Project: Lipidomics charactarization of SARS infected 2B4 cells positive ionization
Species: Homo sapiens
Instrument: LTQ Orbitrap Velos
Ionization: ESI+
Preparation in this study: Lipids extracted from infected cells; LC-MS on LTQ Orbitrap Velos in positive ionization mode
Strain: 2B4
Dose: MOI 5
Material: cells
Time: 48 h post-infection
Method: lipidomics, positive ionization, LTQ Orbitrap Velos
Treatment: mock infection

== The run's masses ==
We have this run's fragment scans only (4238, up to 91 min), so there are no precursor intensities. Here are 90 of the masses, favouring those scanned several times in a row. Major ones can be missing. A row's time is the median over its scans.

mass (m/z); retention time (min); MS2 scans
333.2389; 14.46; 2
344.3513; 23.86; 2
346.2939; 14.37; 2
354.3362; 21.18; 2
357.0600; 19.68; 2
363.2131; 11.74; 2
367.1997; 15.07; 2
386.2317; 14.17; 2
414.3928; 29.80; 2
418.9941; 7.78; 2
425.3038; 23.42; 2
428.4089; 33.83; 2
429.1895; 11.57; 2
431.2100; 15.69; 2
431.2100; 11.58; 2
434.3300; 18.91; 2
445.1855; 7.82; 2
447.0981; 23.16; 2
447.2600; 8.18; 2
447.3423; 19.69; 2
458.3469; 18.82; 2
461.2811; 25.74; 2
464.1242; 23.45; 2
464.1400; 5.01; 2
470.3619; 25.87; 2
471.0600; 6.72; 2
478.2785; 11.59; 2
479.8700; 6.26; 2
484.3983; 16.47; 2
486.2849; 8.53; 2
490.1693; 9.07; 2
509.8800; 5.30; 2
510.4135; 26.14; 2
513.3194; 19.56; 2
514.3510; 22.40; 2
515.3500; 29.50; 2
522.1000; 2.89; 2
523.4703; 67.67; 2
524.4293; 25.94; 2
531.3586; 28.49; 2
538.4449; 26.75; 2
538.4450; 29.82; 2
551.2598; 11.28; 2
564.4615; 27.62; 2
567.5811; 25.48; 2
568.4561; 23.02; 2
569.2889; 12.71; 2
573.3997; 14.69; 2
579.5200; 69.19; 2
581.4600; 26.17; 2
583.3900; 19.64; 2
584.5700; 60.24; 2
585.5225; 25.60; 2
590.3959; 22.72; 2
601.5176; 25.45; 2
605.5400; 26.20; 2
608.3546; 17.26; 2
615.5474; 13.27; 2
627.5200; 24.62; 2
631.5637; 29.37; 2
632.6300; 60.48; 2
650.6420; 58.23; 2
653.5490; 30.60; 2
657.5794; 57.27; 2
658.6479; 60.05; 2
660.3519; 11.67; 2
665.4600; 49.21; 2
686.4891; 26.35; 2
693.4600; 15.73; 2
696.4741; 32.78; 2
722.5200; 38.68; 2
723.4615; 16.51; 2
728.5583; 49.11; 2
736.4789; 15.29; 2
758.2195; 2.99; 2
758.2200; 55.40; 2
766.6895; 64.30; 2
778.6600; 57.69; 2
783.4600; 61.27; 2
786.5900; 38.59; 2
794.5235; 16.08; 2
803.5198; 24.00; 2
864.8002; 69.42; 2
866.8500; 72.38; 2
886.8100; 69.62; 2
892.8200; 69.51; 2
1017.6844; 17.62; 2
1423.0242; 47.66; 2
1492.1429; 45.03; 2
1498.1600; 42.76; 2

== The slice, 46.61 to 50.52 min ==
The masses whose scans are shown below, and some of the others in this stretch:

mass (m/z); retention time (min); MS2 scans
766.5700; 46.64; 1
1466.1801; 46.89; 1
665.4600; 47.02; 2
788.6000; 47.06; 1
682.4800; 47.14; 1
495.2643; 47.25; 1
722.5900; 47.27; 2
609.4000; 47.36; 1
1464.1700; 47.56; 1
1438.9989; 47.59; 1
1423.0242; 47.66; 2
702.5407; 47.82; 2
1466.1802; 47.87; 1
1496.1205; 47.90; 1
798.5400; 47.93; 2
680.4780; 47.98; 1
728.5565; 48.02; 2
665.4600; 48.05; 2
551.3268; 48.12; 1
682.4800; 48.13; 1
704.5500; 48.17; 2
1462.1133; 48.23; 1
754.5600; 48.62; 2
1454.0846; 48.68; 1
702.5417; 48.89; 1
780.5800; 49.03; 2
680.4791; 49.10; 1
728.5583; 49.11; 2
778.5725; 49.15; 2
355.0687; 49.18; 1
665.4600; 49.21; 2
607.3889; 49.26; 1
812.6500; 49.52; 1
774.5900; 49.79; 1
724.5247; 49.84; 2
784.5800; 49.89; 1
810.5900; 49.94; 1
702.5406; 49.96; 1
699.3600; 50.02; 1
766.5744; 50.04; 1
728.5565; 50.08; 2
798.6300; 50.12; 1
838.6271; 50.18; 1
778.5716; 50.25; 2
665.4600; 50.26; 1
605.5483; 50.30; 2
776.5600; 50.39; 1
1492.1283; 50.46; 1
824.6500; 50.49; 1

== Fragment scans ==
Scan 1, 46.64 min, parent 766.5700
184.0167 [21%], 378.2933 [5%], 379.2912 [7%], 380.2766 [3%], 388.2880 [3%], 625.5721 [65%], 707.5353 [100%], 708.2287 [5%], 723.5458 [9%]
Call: Best ion formula, uncertain: C44H81NO7P+. A better scan would help confirm this.
Peaks: 707.5353 C42H76O6P+ (C2H5NO lost)

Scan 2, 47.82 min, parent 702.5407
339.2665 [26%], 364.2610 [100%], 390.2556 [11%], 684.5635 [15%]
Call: Ion formula C39H77NO7P+; adduct and structure open.
Peaks: 364.2610 C18H39NO4P+

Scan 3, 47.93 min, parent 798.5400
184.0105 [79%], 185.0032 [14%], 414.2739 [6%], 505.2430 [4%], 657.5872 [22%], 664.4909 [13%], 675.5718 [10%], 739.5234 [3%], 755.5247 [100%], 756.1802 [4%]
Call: Best ion formula, uncertain: C45H78NNaO7P+. A better scan would help confirm this.

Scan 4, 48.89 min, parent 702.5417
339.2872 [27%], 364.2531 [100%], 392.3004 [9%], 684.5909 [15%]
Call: Ion formula C39H77NO7P+; adduct and structure open. Class: Glycerophospholipids.

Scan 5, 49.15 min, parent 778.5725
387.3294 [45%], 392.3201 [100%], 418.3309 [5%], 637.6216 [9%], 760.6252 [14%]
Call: Ion formula C45H81NO7P+; adduct and structure open. A better scan would help confirm this.
Peaks: 418.3309 C26H44NO3+

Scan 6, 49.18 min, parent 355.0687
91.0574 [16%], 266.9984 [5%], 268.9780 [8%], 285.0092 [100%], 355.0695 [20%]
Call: Likely siloxane background ion.

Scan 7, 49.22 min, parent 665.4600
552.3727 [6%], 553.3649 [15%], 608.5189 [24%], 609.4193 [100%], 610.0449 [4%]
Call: Best ion formula, uncertain: C42H64O4P+. What was isolated is the M+2 isotope of that ion.

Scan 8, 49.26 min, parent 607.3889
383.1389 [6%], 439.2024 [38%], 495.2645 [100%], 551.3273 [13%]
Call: Ion C38H56O4P+, likely [M+H]+ of C38H55O4P; structure open.
Candidates for C38H55O4P [M+H]+, with the chance of each: CC(C)(C)c1ccc(OP(=O)(Oc2ccc(C(C)(C)C)cc2C(C)(C)C)Oc2ccc(C(C)(C)C)cc2C(C)(C)C)cc1 (in silico) 0.16; (2-tert-butylphenyl) bis(2,4-ditert-butylphenyl) phosphate, CC(C)(C)c1ccc(OP(=O)(Oc2ccccc2C(C)(C)C)Oc2ccc(C(C)(C)C)cc2C(C)(C)C)c(C(C)(C)C)c1 0.04; something else 0.80
Peaks: 551.3273 C34H48O4P+ (C4H8 lost); 495.2645 C30H40O4P+ (C8H16 lost); 439.2024 C26H32O4P+ (C12H24 lost); 383.1389 C22H24O4P+

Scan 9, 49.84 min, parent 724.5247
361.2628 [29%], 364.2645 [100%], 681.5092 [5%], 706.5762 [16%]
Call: Best ion formula, uncertain: C41H75NO7P+. Class: Glycerophospholipids. A better scan would help confirm this.
Peaks: 364.2645 C25H34NO+

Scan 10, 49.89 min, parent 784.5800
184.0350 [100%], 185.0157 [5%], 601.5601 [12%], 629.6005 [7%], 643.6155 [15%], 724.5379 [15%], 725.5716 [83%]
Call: Best ion formula, uncertain: C44H83NO8P+. Class: Glycerophospholipids.
Peaks: 725.5716 C42H80NO6P+•; 724.5379 C42H77O7P+•

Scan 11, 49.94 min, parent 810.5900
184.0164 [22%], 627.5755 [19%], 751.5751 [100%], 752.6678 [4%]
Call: Best ion formula, uncertain: C46H83NO8P+. What was isolated is the M+2 isotope of that ion.

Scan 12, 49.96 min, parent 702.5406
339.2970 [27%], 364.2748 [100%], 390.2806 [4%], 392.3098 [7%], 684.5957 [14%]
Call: Best ion formula, uncertain: C39H77NO7P+. A better scan would help confirm this.

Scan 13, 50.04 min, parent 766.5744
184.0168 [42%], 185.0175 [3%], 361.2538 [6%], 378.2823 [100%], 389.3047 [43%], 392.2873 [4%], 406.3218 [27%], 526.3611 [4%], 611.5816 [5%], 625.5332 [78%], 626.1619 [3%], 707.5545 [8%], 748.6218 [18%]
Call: Best ion formula, uncertain: C44H81NO7P+. A better scan would help confirm this.

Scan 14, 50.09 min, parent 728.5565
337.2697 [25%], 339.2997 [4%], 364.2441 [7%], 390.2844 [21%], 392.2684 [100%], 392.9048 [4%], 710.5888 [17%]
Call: Best ion formula, uncertain: C41H79NO7P+.

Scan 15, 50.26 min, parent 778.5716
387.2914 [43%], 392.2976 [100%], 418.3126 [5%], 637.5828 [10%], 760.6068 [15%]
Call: Ion formula C45H81NO7P+; adduct and structure open. A better scan would help confirm this.

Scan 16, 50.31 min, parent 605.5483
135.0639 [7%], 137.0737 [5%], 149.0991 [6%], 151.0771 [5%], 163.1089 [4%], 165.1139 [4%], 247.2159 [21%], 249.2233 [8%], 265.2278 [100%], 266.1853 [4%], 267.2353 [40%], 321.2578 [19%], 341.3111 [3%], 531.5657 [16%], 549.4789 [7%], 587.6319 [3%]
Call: Best ion formula, uncertain: C39H73O4+. A better scan would help confirm this.

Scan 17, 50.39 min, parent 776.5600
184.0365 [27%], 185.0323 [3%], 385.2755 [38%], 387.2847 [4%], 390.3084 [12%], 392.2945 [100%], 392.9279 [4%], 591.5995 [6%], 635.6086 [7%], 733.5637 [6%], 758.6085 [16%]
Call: Best ion formula, uncertain: C45H79NO7P+. A better scan would help confirm this.
Peaks: 392.2945 C27H38NO+; 385.2755 C28H35N+•; 184.0365 C4H11NO5P+

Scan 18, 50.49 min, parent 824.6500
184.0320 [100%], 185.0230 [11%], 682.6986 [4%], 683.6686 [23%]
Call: Best ion formula, uncertain: C48H91NO7P+. A better scan would help confirm this.

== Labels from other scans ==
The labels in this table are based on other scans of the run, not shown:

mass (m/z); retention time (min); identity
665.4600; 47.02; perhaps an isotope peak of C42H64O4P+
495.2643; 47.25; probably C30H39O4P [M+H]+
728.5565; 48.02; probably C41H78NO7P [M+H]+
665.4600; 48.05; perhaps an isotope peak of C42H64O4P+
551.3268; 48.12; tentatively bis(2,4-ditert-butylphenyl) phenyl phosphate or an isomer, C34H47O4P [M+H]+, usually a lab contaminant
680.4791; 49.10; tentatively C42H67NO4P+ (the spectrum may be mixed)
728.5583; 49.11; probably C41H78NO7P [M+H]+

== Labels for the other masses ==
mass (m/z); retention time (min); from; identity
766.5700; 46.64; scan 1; tentatively C44H81NO7P+
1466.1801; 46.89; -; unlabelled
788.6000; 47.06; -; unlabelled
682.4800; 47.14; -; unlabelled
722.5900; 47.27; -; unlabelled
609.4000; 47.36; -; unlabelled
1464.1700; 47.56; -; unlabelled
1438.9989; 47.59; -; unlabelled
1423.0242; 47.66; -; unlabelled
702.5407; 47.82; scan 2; C39H77NO7P+
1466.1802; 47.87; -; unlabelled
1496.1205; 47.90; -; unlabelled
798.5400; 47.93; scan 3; tentatively C45H78NNaO7P+
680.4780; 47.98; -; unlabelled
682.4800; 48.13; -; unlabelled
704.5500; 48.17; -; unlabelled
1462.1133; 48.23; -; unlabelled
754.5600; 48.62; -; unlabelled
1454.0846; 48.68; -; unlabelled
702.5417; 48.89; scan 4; C39H77NO7P+
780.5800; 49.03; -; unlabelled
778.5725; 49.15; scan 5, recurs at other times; probably C45H81NO7P+ (perhaps background, or a peak's tail)
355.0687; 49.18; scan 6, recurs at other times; probably a siloxane background ion (perhaps background, or a peak's tail)
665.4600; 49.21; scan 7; perhaps an isotope peak of C42H64O4P+
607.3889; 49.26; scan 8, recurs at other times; probably C38H55O4P [M+H]+ (perhaps background, or a peak's tail)
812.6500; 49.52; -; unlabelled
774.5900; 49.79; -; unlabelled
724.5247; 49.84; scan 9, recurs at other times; tentatively C41H75NO7P+ (perhaps background, or a peak's tail)
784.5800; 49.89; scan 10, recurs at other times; tentatively C44H83NO8P+ (perhaps background, or a peak's tail)
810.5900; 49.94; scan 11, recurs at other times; perhaps an isotope peak of C46H83NO8P+ (perhaps background, or a peak's tail)
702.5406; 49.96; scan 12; tentatively C39H77NO7P+
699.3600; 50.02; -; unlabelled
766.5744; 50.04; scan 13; tentatively C44H81NO7P+
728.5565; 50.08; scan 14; tentatively C41H79NO7P+
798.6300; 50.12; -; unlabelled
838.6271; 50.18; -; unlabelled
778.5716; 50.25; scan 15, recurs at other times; probably C45H81NO7P+ (perhaps background, or a peak's tail)
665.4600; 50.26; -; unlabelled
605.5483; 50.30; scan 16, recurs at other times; tentatively C39H73O4+ (perhaps background, or a peak's tail)
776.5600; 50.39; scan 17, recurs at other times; tentatively C45H79NO7P+ (perhaps background, or a peak's tail)
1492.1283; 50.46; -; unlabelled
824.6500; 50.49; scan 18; tentatively C48H91NO7P+